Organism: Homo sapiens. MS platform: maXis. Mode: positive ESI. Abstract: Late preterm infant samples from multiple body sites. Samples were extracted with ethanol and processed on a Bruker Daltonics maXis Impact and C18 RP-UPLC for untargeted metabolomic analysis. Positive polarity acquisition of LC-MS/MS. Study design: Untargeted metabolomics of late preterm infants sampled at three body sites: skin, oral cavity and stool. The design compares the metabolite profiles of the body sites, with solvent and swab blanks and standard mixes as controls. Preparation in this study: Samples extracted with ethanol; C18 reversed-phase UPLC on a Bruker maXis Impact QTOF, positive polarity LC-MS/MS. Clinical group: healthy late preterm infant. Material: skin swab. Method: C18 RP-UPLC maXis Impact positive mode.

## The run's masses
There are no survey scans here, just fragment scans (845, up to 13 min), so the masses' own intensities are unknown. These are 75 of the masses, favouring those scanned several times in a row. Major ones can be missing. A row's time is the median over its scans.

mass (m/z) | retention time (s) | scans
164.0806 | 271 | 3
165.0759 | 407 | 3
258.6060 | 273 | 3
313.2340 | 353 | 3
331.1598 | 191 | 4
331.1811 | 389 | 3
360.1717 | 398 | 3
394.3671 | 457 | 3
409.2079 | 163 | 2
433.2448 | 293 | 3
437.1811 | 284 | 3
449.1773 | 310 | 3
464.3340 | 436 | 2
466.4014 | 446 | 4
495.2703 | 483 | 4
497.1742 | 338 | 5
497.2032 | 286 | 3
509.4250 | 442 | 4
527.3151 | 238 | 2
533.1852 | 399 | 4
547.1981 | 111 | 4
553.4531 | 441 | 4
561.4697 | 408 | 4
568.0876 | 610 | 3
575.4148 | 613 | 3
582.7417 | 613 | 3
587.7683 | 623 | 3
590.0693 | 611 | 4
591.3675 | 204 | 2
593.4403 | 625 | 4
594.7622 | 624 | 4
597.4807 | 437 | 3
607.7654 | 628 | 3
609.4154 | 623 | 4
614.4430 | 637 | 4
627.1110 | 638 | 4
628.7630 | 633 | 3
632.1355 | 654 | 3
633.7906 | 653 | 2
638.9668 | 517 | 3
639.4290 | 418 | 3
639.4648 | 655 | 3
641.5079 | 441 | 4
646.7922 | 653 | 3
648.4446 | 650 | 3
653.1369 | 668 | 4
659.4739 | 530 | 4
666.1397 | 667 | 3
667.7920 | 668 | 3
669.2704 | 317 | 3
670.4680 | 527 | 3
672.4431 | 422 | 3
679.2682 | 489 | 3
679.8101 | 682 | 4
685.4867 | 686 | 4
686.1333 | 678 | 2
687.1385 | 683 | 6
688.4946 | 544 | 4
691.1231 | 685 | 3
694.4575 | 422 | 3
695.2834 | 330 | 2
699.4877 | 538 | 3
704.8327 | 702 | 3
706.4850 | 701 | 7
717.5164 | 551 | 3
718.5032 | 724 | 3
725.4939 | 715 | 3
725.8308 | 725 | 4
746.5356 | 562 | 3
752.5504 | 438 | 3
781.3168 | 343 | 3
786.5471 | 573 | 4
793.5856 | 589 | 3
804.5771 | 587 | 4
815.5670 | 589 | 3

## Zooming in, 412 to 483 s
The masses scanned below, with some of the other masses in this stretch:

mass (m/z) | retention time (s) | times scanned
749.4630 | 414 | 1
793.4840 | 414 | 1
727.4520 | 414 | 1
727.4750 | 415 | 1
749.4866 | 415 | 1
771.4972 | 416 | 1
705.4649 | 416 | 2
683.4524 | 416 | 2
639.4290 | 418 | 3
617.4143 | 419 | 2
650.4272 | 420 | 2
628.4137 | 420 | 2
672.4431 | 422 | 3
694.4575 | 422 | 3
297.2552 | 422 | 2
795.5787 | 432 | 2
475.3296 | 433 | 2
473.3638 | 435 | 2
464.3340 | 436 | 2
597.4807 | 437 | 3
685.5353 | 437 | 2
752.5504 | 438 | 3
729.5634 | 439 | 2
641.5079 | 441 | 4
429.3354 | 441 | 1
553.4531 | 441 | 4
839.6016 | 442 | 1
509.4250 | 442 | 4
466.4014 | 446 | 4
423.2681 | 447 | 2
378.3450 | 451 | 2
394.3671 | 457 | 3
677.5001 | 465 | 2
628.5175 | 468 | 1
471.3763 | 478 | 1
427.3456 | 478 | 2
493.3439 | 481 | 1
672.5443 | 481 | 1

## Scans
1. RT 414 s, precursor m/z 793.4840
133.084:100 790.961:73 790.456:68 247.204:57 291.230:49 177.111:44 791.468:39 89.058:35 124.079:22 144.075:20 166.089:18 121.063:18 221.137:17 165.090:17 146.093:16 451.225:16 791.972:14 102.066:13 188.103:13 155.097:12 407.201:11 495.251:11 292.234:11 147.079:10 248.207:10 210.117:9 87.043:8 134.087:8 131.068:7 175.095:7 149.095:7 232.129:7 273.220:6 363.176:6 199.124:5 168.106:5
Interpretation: Low-mass fragments fit 144.075 C5H10N3O2+, 89.058 C4H9O2+, 87.043 C4H7O2+. Often a marker: 89.058 (polyethylene glycol unit); isomers are possible. Formula: undetermined. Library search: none.

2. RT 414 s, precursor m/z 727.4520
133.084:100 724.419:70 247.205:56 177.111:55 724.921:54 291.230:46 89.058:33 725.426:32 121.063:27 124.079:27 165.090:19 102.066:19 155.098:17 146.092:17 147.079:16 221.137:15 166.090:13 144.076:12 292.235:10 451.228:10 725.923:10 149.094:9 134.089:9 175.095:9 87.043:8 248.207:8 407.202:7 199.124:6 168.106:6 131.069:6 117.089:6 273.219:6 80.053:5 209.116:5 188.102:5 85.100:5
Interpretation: Low-mass fragments fit 89.058 C4H9O2+, 87.043 C4H7O2+, 85.100 C6H13+. Often a marker: 89.058 (polyethylene glycol unit); isomers are possible. Formula: undetermined. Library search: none.

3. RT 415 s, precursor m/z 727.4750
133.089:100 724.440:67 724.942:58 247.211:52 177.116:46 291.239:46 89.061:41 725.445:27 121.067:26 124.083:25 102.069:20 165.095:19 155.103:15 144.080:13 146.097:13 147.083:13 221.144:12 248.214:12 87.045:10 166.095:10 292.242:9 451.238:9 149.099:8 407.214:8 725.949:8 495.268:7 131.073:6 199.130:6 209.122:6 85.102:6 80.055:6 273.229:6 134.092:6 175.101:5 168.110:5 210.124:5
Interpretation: Low-mass fragments fit 89.061 C4H9O2+, 87.045 C4H7O2+, 85.102 C6H13+. Often a marker: 89.061 (polyethylene glycol unit); isomers are possible. Formula: undetermined. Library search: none.

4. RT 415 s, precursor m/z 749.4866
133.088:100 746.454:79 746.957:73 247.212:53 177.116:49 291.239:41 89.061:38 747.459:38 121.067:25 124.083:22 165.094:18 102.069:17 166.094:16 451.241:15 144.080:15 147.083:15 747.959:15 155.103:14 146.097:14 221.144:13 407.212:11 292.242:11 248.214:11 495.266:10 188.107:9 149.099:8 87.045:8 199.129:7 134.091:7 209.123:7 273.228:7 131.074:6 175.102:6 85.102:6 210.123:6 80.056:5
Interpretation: Low-mass fragments fit 89.061 C4H9O2+, 87.045 C4H7O2+, 85.102 C6H13+. Often a marker: 89.061 (polyethylene glycol unit); isomers are possible. Formula: undetermined. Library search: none.

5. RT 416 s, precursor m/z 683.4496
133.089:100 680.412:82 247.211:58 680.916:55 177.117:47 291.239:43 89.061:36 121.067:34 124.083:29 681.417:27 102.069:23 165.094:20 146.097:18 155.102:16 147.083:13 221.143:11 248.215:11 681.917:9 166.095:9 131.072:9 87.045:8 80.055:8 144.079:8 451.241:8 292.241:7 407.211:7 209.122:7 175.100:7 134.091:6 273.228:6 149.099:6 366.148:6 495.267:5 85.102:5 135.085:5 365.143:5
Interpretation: Low-mass fragments fit 89.061 C4H9O2+, 87.045 C4H7O2+, 85.102 C6H13+. Often a marker: 89.061 (polyethylene glycol unit); isomers are possible. Formula: undetermined. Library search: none.

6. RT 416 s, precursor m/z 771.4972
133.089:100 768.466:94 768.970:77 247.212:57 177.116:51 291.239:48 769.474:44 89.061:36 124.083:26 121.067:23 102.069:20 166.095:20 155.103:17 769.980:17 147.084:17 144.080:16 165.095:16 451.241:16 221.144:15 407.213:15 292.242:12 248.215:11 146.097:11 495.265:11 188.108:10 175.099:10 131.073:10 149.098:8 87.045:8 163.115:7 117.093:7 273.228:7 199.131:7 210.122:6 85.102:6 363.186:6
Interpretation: Low-mass fragments fit 117.093 C6H13O2+, 89.061 C4H9O2+, 87.045 C4H7O2+, 85.102 C6H13+. Often a marker: 89.061 (polyethylene glycol unit); isomers are possible. Formula: undetermined. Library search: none.

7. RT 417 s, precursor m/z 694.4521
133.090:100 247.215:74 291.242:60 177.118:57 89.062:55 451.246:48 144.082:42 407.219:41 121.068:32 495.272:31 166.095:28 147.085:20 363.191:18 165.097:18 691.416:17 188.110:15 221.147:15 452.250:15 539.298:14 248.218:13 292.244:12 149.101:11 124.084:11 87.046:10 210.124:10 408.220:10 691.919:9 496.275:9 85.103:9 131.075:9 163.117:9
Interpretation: Low-mass fragments fit 87.046 C4H7O2+, 85.103 C6H13+. Formula: undetermined. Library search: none.

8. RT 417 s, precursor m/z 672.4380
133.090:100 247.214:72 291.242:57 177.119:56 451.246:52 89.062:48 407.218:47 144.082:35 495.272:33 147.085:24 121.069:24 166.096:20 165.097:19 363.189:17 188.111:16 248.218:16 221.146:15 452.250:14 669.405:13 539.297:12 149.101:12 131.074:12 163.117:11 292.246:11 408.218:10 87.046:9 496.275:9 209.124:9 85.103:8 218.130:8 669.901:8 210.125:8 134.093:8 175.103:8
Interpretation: Low-mass fragments fit 89.062 C4H9O2+, 87.046 C4H7O2+, 85.103 C6H13+. Often a marker: 89.062 (polyethylene glycol unit); isomers are possible. Formula: undetermined. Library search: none.

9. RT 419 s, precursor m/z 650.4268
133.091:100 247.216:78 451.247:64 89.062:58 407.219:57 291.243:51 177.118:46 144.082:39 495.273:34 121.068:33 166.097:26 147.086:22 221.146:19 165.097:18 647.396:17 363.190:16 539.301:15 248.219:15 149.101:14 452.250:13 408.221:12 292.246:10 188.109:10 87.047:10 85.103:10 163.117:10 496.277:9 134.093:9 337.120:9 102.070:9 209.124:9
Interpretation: Low-mass fragments fit 89.062 C4H9O2+, 85.103 C6H13+. Often a marker: 89.062 (polyethylene glycol unit); isomers are possible. Formula: undetermined. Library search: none.

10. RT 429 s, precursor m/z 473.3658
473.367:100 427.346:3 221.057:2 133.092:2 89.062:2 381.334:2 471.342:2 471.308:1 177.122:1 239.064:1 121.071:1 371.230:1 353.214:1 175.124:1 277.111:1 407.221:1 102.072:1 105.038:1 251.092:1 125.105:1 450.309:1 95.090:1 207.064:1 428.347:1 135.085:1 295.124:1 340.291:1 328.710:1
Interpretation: Ion formula probably C30H49O4+. A better scan would help confirm this.

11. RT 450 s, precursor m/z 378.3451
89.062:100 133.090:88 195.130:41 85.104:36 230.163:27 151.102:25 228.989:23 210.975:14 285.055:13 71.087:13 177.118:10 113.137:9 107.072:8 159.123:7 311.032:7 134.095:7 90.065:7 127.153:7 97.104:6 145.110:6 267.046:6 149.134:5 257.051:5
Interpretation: Low-mass fragments fit 149.134 C11H17+, 89.062 C4H9O2+, 71.087 C5H11+. Often a marker: 89.062 (polyethylene glycol unit); isomers are possible. Formula: undetermined. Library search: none.

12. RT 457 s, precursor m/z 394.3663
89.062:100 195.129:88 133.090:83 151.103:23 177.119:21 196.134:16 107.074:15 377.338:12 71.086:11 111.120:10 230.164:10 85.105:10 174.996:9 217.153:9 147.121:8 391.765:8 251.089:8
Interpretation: Precursor loses NH3 to 377.338. Low-mass fragments fit 71.086 C5H11+. Formula: undetermined. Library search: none.

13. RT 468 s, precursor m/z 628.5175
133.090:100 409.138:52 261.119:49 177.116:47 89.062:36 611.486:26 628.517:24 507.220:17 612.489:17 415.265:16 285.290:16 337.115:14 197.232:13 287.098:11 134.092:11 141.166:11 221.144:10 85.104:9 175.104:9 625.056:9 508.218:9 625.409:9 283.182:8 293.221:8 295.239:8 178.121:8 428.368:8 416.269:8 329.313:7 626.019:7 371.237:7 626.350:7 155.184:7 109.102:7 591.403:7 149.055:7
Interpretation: Precursor loses NH3 to 611.486. Low-mass fragments fit 141.166 C10H21+, 109.102 C8H13+. Formula: undetermined. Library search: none.

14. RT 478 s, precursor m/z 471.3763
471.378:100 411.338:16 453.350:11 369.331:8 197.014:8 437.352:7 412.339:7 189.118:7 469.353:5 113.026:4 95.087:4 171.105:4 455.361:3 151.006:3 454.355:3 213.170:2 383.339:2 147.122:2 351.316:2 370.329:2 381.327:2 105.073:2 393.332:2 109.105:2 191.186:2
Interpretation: Precursor loses C6H6 to 393.332. Ion formula probably C29H52NaO3+. This ion alone may not settle the call.

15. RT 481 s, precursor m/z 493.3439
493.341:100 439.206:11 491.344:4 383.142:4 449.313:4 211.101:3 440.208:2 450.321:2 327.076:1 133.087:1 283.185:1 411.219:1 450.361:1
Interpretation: Ion formula probably C29H46N2NaO3+. This ion alone may not settle the call.

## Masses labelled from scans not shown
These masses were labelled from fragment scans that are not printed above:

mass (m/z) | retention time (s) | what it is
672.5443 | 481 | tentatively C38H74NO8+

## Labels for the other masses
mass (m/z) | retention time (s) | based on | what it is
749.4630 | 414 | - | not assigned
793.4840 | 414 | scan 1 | not assigned
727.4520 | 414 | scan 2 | not assigned
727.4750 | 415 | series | probably an ethoxylated polymer, one of a series with steps of C2H4O
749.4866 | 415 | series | probably an ethoxylated polymer, one of a series with steps of C2H4O
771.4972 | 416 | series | probably an ethoxylated polymer, one of a series with steps of C2H4O
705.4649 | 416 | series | probably an ethoxylated polymer, one of a series with steps of C2H4O
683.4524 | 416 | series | probably an ethoxylated polymer, one of a series with steps of C2H4O
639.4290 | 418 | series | probably an ethoxylated polymer, one of a series with steps of C2H4O
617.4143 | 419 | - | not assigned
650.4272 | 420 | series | probably an ethoxylated polymer, one of a series with steps of C2H4O
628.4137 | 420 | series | probably an ethoxylated polymer, one of a series with steps of C2H4O
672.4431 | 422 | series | probably an ethoxylated polymer, one of a series with steps of C2H4O
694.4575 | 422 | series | probably an ethoxylated polymer, one of a series with steps of C2H4O
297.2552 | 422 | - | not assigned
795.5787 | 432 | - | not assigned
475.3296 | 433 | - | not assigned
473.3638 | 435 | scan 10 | tentatively C30H49O4+
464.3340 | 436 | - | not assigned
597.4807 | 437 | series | probably an ethoxylated polymer, one of a series with steps of C2H4O
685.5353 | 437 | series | probably an ethoxylated polymer, one of a series with steps of C2H4O
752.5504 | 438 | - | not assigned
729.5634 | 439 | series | probably an ethoxylated polymer, one of a series with steps of C2H4O
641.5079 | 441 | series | probably an ethoxylated polymer, one of a series with steps of C2H4O
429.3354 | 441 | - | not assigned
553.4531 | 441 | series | probably an ethoxylated polymer, one of a series with steps of C2H4O
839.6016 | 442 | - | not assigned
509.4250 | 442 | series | probably an ethoxylated polymer, one of a series with steps of C2H4O
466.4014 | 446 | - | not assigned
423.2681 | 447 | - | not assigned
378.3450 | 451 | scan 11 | not assigned
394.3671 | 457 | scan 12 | not assigned
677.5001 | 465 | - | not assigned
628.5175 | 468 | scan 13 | not assigned
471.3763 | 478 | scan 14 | tentatively C29H52NaO3+
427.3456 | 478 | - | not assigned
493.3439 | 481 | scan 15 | tentatively C29H46N2NaO3+